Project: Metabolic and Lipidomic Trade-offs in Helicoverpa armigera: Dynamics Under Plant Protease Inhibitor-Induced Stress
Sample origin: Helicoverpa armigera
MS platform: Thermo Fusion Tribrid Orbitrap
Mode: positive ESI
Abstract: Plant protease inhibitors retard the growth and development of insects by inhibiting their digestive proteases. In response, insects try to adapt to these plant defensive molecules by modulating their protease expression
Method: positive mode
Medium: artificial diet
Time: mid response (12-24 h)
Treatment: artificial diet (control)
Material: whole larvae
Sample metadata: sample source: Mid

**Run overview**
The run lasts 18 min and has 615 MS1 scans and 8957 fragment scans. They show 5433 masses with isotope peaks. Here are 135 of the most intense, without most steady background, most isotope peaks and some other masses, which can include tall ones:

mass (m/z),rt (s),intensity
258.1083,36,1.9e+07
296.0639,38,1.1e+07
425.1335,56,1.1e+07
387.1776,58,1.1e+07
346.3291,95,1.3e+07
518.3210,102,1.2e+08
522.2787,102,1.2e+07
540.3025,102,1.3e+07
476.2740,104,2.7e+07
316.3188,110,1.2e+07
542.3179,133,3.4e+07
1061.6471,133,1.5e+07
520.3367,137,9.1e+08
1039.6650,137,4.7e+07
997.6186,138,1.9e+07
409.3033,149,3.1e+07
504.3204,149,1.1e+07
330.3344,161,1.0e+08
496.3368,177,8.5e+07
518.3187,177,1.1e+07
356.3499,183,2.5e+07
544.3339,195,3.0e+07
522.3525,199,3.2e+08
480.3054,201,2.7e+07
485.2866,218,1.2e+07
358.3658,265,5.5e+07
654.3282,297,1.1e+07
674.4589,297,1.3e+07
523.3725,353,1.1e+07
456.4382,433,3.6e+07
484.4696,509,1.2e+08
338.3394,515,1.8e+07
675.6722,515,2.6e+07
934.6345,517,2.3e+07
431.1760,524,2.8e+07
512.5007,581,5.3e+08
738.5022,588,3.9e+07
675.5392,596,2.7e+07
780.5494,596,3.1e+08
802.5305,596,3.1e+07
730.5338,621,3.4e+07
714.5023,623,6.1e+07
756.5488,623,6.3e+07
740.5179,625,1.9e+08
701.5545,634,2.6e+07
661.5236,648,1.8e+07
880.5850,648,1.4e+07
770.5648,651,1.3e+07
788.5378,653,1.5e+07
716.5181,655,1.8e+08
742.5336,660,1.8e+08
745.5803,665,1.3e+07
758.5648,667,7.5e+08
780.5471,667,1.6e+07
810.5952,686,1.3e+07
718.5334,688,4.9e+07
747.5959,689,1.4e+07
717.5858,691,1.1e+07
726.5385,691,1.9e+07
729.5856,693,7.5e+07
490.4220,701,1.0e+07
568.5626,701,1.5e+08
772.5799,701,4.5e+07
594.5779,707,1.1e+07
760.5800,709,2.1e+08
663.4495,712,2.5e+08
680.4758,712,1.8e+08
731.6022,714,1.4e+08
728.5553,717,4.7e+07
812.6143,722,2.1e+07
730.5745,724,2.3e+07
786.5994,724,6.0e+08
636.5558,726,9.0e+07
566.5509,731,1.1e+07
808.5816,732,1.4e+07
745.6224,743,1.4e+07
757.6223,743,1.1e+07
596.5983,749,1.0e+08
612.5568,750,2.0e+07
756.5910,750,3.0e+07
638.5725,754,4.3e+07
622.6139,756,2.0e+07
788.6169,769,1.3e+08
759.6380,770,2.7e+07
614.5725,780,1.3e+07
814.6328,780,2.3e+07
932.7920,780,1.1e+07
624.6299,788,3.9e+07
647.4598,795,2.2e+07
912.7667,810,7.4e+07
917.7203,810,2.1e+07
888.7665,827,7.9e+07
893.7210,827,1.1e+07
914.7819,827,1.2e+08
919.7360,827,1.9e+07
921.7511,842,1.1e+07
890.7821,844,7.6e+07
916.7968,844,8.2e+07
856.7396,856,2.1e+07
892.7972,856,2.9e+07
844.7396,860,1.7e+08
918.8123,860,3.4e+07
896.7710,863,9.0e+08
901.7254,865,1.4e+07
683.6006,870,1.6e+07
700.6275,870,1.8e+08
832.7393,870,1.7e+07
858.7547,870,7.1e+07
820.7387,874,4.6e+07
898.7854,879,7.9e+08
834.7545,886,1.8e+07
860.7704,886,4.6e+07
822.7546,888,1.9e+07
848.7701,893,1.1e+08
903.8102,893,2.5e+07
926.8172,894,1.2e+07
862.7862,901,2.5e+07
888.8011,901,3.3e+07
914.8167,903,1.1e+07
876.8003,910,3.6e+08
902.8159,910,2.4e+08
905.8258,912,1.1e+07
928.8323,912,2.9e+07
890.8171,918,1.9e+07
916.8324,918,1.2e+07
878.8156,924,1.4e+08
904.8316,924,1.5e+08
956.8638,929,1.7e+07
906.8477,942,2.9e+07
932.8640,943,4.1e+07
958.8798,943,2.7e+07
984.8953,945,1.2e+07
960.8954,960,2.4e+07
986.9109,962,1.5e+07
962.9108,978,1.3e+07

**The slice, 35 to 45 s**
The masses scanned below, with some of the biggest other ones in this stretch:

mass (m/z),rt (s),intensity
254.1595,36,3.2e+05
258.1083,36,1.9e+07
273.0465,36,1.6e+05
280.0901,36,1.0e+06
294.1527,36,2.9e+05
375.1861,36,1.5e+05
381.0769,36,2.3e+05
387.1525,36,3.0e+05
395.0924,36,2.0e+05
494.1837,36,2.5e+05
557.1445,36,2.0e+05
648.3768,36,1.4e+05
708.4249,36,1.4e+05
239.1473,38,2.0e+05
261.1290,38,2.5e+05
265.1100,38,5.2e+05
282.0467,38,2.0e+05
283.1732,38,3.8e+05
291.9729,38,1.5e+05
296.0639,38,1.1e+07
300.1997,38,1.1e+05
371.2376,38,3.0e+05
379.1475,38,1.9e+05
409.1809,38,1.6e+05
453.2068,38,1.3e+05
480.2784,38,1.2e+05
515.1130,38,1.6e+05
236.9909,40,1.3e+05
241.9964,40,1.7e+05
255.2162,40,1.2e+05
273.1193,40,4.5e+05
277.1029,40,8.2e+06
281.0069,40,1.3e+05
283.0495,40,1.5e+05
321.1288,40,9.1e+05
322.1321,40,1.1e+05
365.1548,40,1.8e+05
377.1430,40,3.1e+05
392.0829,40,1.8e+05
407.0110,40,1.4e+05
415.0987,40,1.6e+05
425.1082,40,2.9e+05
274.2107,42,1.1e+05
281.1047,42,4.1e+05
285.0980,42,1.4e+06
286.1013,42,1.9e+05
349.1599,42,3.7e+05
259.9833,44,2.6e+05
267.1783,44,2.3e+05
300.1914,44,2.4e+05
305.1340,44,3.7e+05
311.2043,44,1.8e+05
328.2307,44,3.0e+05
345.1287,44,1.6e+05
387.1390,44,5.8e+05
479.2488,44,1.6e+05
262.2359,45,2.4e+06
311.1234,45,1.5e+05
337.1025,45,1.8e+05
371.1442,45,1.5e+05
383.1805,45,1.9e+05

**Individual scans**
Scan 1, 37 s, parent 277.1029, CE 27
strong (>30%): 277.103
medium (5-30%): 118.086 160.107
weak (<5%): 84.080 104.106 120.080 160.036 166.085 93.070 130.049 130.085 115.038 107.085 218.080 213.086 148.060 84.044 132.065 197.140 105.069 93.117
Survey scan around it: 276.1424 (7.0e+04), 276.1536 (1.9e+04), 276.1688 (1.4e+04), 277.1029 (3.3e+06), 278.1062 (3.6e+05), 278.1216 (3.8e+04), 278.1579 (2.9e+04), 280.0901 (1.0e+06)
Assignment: Best ion formula, uncertain: C10H17N2O7+. This spectrum alone may not be enough to confirm it. (p = 0.64).
Structure candidates for C10H16N2O7 [M+H]+, most likely first:
.gamma.-Glutamyl-L-glutamic Acid, NC(CCC(=O)NC(CCC(=O)O)C(=O)O)C(=O)O: 0.23
Glu-glu, NC(CCC(=O)O)C(=O)NC(CCC(=O)O)C(=O)O: 0.04
not listed: 0.73
Peaks:
m/z 277.103 C10H17N2O7+ (precursor)
m/z 213.086 C9H13N2O4+ (loss of CH2O2 + H2O)
m/z 166.085 C9H12NO2+
m/z 148.060 C5H10NO4+
m/z 132.065 C5H10NO3+
m/z 130.085 C6H12NO2+
m/z 130.049 C5H8NO3+
m/z 120.080 C8H10N+
m/z 118.086 C5H12NO2+
m/z 115.038 C5H7O3+
m/z 107.085 C8H11+
m/z 105.069 C8H9+
m/z 104.106 C5H14NO+
m/z 93.070 C7H9+
m/z 84.080 C5H10N+
m/z 84.044 C4H6NO+

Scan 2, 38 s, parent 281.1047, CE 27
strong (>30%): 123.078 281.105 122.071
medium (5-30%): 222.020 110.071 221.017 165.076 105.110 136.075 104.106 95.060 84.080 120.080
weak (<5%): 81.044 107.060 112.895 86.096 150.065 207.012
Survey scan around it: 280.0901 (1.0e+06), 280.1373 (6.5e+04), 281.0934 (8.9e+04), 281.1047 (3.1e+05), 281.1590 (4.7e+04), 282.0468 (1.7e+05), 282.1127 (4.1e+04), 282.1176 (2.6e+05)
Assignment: Best ion formula, uncertain: C12H17N4O2S+. (p = 0.58).
Structure candidates for C12H16N4O2S [M+H]+, most likely first:
Cc1ncc(Cn2c(C)c(CCO)sc2=O)c(N)n1: 0.44
not listed: 0.56
Peaks:
m/z 281.105 C12H17N4O2S+ (precursor)
m/z 165.076 C7H9N4O+
m/z 136.075 C8H10NO+
m/z 122.071 C6H8N3+
m/z 120.080 C8H10N+
m/z 110.071 C5H8N3+
m/z 107.060 C6H7N2+
m/z 95.060 C5H7N2+
m/z 84.080 C5H10N+
m/z 81.044 C4H5N2+

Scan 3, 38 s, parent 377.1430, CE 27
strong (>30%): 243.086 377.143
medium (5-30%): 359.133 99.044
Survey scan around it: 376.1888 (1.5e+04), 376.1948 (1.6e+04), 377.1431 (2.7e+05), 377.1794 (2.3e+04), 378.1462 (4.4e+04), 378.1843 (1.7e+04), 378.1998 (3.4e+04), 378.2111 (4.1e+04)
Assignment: Formula C17H20N4O6, ion [M+H]+. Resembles Riboflavin (n1(CC(O)C(O)C(O)CO)c2nc(=O)[nH]c(=O)c-2nc2cc(C)c(C)cc21) but not peak for peak; possibly an isomer.
Peaks:
m/z 377.143 C17H21N4O6+ (precursor)
m/z 359.133 C17H19N4O5+ (loss of H2O)
m/z 99.044 C5H7O2+

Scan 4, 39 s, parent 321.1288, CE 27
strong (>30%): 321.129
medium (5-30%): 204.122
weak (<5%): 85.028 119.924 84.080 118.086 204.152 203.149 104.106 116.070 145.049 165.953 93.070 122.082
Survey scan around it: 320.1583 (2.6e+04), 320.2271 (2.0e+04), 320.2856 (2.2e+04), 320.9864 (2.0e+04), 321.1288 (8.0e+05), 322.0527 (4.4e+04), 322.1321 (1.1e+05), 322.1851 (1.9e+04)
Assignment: Candidate ion formulas, none certain: C12H21N2O8+ 0.35. By mass alone: 118.086 C5H12NO2+, 116.070 C5H10NO2+, 104.106 C5H14NO+, 93.070 C7H9+, 84.080 C5H10N+.

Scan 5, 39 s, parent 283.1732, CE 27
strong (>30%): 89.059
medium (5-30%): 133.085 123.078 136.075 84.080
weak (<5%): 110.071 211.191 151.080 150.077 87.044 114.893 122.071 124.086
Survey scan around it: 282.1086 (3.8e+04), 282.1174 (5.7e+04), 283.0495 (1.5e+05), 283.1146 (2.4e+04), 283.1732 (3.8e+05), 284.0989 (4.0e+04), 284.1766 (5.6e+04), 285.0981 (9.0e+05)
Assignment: Candidate ion formulas, none certain: C12H27O7+ 0.17. By mass alone: 89.059 C4H9O2+, 84.080 C5H10N+.

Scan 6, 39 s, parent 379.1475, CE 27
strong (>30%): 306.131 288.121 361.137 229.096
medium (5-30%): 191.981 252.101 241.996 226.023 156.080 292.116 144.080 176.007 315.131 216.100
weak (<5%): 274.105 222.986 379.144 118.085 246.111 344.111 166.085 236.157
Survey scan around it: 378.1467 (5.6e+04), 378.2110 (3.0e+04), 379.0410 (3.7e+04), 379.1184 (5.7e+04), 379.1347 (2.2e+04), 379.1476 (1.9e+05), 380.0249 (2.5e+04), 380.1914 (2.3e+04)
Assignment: Candidate ion formulas, none certain: C18H23N2O7+ 0.48; C19H27N2O2S2+ 0.08. Precursor loses H2O to 361.137.

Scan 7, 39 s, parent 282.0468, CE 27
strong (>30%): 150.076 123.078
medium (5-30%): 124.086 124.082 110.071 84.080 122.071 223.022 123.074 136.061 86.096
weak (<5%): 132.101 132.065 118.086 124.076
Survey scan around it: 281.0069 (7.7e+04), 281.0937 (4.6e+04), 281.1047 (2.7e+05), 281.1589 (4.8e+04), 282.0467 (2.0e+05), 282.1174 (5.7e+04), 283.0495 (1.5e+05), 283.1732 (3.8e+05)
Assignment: No confident match or formula.

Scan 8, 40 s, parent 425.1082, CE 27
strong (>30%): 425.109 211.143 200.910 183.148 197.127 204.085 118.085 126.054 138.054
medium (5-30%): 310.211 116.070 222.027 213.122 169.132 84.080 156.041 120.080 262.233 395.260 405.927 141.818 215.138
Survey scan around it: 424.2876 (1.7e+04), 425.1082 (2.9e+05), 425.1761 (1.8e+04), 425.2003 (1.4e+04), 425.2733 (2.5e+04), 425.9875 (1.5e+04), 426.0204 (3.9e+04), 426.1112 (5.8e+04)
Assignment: Best ion formula, uncertain: C20H22KN2O6+. This ion alone may not settle the call.

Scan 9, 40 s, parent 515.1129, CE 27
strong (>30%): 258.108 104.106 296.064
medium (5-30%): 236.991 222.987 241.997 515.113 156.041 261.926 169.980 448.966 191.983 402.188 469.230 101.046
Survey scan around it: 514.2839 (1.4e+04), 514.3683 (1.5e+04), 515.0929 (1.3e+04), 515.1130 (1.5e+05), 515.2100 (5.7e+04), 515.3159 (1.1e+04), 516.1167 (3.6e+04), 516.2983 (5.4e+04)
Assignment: Best ion formula, uncertain: C20H28KO13+. This ion alone may not settle the call. (p = 0.73)

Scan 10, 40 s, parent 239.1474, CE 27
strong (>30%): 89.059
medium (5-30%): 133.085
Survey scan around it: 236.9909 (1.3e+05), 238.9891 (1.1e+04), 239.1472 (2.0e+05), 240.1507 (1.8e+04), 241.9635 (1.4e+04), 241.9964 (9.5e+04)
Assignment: [M+H]+ of C10H22O6, probably pentaethylene glycol, OCCOCCOCCOCCOCCO. (p = 0.89).
Structure candidates for C10H22O6 [M+H]+, most likely first:
pentaethylene glycol, OCCOCCOCCOCCOCCO: 0.89
not listed: 0.11
Peaks:
m/z 133.085 C6H13O3+ (*CCOCCOCCO)
m/z 89.059 C4H9O2+ (*CCOCCO)

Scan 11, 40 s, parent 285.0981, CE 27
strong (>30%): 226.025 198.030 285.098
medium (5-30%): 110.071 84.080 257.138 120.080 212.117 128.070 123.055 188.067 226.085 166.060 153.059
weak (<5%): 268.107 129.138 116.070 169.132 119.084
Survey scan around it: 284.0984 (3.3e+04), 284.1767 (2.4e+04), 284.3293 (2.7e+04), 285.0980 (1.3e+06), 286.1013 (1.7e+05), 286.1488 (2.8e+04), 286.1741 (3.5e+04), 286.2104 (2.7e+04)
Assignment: Candidate ion formulas, none certain: C12H18N2O4P+ 0.15. Precursor loses C3H9N to 226.025. By mass alone: 84.080 C5H10N+.

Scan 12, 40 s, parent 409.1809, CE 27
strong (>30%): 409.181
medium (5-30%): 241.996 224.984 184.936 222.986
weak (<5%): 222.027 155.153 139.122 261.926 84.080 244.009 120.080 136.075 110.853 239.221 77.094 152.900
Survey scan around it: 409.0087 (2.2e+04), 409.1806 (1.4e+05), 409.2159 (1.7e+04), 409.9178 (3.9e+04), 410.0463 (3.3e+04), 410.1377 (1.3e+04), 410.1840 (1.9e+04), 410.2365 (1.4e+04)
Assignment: By mass alone: 155.153 C9H19N2+, 84.080 C5H10N+.

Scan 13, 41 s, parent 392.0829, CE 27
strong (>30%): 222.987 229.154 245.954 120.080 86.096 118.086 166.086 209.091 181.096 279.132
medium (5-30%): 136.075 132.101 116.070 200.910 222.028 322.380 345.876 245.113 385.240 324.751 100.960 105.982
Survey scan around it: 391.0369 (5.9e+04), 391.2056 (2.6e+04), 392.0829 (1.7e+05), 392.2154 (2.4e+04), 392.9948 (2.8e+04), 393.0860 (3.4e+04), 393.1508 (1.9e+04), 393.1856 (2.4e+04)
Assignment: By mass alone: 118.086 C5H12NO2+, 116.070 C5H10NO2+, 86.096 C5H12N+.

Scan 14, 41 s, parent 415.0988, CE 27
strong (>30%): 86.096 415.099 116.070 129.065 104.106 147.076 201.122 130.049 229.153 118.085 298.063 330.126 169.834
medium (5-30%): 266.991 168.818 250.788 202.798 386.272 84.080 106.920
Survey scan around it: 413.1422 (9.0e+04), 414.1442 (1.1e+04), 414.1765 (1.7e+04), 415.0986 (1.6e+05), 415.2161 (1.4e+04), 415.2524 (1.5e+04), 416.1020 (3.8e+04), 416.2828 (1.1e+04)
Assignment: Comes out with scan 3, and the two masses fit one molecule, C17H20N4O6, as [M+H]+ there and [M+K]+ here. Tentatively Riboflavin, Cc1cc2nc3c(=O)[nH]c(=O)nc-3n(CC(O)C(O)C(O)CO)c2cc1C (C17H20N4O6, [M+K]+). This ion alone may not settle the call. (p = 0.55).
Peaks:
m/z 415.099 C17H20KN4O6+ (precursor)
m/z 201.122 C9H17N2O3+
m/z 147.076 C5H11N2O3+
m/z 130.049 C5H8NO3+
m/z 129.065 C5H9N2O2+
m/z 118.085 C5H12NO2+
m/z 116.070 C5H10NO2+
m/z 104.106 C5H14NO+
m/z 86.096 C5H12N+
m/z 84.080 C5H10N+

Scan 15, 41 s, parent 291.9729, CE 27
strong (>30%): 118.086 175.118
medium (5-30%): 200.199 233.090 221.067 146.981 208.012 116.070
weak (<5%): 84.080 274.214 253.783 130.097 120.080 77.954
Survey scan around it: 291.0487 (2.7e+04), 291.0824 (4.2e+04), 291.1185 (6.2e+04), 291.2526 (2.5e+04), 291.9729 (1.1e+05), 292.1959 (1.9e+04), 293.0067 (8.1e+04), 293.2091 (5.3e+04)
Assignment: No annotation.

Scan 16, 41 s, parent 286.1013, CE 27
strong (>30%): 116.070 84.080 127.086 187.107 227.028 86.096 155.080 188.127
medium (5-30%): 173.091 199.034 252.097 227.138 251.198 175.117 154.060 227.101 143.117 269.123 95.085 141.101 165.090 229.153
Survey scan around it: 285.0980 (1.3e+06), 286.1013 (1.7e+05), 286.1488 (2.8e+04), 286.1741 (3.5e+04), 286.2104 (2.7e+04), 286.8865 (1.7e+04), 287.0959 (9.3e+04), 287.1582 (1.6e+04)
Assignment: Precursor loses C3H9N to 227.028, C5H8O4 to 154.060. By mass alone: 116.070 C5H10NO2+, 86.096 C5H12N+, 84.080 C5H10N+.

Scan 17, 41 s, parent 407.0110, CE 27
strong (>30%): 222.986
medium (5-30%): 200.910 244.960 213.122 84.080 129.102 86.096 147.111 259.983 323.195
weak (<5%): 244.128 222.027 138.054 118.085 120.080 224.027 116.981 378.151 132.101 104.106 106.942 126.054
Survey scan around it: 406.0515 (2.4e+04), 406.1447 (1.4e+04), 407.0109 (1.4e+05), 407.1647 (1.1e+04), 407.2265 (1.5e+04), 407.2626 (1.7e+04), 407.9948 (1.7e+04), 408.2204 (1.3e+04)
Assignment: Precursor loses C6H10O5 to 244.960. By mass alone: 86.096 C5H12N+, 84.080 C5H10N+.

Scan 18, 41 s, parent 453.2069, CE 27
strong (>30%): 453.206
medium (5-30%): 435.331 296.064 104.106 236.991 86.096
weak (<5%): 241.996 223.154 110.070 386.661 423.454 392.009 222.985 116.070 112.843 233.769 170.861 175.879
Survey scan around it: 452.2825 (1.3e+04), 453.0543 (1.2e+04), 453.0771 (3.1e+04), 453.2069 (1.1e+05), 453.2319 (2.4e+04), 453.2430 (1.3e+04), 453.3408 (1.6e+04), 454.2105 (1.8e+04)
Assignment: By mass alone: 116.070 C5H10NO2+, 104.106 C5H14NO+, 86.096 C5H12N+.

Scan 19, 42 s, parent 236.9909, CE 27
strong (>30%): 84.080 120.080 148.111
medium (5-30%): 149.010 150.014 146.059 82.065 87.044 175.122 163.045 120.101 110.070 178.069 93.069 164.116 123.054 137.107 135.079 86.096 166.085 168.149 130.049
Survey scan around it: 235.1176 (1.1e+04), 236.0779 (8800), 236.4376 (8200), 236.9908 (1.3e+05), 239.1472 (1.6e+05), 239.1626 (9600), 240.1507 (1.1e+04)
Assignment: Unknown.

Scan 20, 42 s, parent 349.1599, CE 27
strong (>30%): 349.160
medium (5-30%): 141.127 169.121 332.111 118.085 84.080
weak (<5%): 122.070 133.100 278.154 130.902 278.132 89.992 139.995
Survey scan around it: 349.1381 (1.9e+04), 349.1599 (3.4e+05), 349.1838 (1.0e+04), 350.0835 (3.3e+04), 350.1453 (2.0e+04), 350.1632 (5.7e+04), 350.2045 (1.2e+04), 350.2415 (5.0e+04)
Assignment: By mass alone: 118.085 C5H12NO2+, 84.080 C5H10N+.

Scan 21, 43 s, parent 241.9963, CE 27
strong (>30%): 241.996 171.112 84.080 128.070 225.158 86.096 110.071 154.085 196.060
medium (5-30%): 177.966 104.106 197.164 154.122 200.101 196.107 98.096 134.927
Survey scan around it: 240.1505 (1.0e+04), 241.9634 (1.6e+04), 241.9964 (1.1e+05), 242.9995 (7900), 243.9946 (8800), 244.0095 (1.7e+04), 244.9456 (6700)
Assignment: Not annotated.

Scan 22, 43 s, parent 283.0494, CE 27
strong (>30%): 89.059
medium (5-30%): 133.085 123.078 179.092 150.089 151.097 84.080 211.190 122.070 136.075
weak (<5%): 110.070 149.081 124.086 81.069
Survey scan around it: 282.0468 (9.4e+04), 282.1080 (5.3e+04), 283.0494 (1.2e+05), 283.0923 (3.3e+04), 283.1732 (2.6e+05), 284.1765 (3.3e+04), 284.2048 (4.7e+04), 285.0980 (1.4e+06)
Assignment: Candidate ion formulas, none certain: C10H11N4O4S+ 0.33. By mass alone: 89.059 C4H9O2+. The spectrum may be mixed.

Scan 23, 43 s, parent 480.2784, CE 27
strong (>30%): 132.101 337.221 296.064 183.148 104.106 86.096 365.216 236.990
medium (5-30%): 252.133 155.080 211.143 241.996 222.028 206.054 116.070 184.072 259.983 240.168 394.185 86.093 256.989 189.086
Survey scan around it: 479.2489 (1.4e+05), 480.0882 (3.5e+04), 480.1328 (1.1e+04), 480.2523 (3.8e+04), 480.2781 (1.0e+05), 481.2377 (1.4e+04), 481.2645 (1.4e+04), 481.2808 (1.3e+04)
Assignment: [M+H]+ of C23H37N5O6; a weak lead is CCC(C)C(NC(=O)C1CCCN1C(=O)CNC(=O)C1CCCN1)C(=O)N1CCCC1C(=O)O or something close to it. (p = 0.52). Likely class: Polypeptides. This scan alone may not settle the call.
Peaks:
m/z 365.216 C18H29N4O4+
m/z 337.221 C17H29N4O3+
m/z 296.064 C10H10N5O6+
m/z 252.133 C12H18N3O3+
m/z 240.168 C12H22N3O2+
m/z 211.143 C11H19N2O2+
m/z 206.054 C9H8N3O3+
m/z 189.086 C7H13N2O4+
m/z 183.148 C10H19N2O+
m/z 155.080 C7H11N2O2+
m/z 132.101 C6H14NO2+
m/z 116.070 C5H10NO2+
m/z 104.106 C5H14NO+
m/z 86.096 C5H12N+

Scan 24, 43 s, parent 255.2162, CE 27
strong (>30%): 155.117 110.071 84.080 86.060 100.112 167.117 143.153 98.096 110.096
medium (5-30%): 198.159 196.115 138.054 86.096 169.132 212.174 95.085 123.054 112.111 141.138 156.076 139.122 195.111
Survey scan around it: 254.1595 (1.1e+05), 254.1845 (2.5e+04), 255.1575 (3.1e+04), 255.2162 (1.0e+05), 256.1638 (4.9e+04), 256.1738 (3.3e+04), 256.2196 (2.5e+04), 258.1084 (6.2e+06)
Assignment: By mass alone: 143.153 C8H19N2+, 141.138 C8H17N2+, 112.111 C7H14N+, 100.112 C6H14N+, 98.096 C6H12N+, 86.096 C5H12N+, 86.060 C4H8NO+, 84.080 C5H10N+. The spectrum may be mixed.

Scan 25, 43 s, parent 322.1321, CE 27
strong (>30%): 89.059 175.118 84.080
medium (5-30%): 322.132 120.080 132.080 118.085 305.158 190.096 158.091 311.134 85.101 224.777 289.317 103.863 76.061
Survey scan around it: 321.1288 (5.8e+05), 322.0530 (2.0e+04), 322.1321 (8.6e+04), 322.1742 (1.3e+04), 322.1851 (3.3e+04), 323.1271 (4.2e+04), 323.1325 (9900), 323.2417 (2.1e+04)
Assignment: By mass alone: 118.085 C5H12NO2+, 89.059 C4H9O2+, 85.101 C6H13+, 84.080 C5H10N+.

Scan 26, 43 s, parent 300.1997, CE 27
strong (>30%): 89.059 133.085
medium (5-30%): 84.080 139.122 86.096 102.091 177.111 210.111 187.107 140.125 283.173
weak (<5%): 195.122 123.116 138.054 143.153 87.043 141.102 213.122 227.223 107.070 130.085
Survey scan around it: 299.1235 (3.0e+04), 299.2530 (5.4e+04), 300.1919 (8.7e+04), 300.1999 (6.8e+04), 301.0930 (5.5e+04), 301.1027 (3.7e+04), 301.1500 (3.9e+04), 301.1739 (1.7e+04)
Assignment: [M+NH4]+ of C12H26O7, probably Hexaethylene glycol, OCCOCCOCCOCCOCCOCCO. (p = 0.87) Likely class: Organooxygen compounds. The spectrum may be mixed.
Structure candidates for C12H26O7 [M+NH4]+, most likely first:
Hexaethylene glycol, OCCOCCOCCOCCOCCOCCO: 0.87
not listed: 0.13
Peaks:
m/z 283.173 C12H27O7+ (loss of NH3)
m/z 195.122 C8H19O5+ (*OCCOCCOCCOCCO)
m/z 133.085 C6H13O3+ (*CCOCCOCCO)
m/z 123.116 C9H15+
m/z 89.059 C4H9O2+ (*CCOCCO)

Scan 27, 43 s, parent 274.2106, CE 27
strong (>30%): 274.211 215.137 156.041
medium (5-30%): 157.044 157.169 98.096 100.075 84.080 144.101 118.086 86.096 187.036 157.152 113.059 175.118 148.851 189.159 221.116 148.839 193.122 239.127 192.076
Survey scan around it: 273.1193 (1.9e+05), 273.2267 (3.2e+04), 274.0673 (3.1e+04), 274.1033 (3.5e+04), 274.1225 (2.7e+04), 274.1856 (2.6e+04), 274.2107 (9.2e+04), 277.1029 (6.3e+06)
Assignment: Precursor loses C3H9N to 215.137. By mass alone: 157.169 C9H21N2+, 118.086 C5H12NO2+, 98.096 C6H12N+, 86.096 C5H12N+, 84.080 C5H10N+. The spectrum may be mixed.

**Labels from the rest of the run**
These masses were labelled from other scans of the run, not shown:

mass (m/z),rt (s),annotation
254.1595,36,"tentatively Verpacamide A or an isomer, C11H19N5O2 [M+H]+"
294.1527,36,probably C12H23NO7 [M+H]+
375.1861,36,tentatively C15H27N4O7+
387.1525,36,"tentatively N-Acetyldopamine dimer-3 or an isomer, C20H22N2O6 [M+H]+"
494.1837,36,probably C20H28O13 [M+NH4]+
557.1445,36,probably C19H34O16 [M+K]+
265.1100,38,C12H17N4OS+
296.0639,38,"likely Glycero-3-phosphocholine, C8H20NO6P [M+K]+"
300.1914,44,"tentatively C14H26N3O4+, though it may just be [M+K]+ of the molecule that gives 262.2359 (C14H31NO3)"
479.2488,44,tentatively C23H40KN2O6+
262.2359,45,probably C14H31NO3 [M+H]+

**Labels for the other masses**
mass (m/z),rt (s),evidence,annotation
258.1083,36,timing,probably [M+H]+ of the molecule that gives 296.0639 (likely Glycero-3-phosphocholine)
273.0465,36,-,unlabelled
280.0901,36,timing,probably [M+Na]+ of the molecule that gives 296.0639 (likely Glycero-3-phosphocholine)
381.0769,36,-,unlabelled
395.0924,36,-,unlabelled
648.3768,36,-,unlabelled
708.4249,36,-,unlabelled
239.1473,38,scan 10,"likely pentaethylene glycol, C10H22O6 [M+H]+, usually a lab contaminant"
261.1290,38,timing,"probably [M+Na]+ of the molecule that gives 239.1473 (likely pentaethylene glycol), usually a lab contaminant"
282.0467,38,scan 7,unlabelled
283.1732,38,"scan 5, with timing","probably [M+H]+ of the molecule that gives 300.1997 (likely Hexaethylene glycol), usually a lab contaminant"
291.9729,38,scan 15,unlabelled
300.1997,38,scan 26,"likely Hexaethylene glycol, C12H26O7 [M+NH4]+ (the spectrum may be mixed), usually a lab contaminant"
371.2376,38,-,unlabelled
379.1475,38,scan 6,unlabelled
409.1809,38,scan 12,unlabelled
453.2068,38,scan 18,unlabelled
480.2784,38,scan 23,"tentatively CCC(C)C(NC(=O)C1CCCN1C(=O)CNC(=O)C1CCCN1)C(=O)N1CCCC1C(=O)O or an isomer, C23H37N5O6 [M+H]+"
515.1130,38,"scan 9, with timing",probably [M+K]+ of the molecule that gives 494.1837 (C20H28O13)
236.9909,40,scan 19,unlabelled
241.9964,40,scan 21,unlabelled
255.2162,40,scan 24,unlabelled
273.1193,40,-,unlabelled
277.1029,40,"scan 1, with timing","tentatively C10H17N2O7+, though it may just be [M+K]+ of the molecule that gives 239.1473 (likely pentaethylene glycol), usually a lab contaminant"
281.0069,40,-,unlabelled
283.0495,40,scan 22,unlabelled
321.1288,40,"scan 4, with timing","probably [M+K]+ of the molecule that gives 300.1997 (likely Hexaethylene glycol), usually a lab contaminant"
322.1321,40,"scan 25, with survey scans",probably an isotope peak of 321.1288
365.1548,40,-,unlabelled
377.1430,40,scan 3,"tentatively Riboflavin or an isomer, C17H20N4O6 [M+H]+"
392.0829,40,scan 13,unlabelled
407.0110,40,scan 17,unlabelled
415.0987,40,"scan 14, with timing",probably [M+K]+ of the molecule that gives 377.1430 (tentatively Riboflavin or an isomer)
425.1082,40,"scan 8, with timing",probably [M+K]+ of the molecule that gives 387.1525 (tentatively N-Acetyldopamine dimer-3 or an isomer)
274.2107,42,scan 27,unlabelled
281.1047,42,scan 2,tentatively C12H17N4O2S+
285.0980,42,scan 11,unlabelled
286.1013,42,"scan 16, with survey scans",probably an isotope peak of 285.0980
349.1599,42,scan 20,unlabelled
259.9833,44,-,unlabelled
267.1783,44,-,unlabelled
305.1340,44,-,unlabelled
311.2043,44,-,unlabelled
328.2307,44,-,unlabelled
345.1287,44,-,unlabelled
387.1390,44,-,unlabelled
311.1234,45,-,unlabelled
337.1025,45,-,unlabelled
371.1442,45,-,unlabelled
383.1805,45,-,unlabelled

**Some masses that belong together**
- At 36 s, 2 masses probably come from one molecule, tentatively N-Acetyldopamine dimer-3 or an isomer (C20H22N2O6): 387.1525 [M+H]+ and 425.1082 [M+K]+.
- At 36 s, 2 masses probably come from one molecule, C20H28O13: 494.1837 [M+NH4]+ and 515.1130 [M+K]+.
- At 38 s, 2 masses probably come from one molecule, likely pentaethylene glycol (C10H22O6), usually a lab contaminant: 239.1473 [M+H]+ and 261.1290 [M+Na]+.
- At 38 s, 3 masses probably come from one molecule, likely Hexaethylene glycol (C12H26O7), usually a lab contaminant: 300.1997 [M+NH4]+, 283.1732 [M+H]+ and 321.1288 [M+K]+.
- At 38 s, 3 masses probably come from one molecule, likely Glycero-3-phosphocholine (C8H20NO6P): 296.0639 [M+K]+, 258.1083 [M+H]+ and 280.0901 [M+Na]+.
- At 40 s, 2 masses probably come from one molecule, tentatively Riboflavin or an isomer (C17H20N4O6): 377.1430 [M+H]+ and 415.0987 [M+K]+.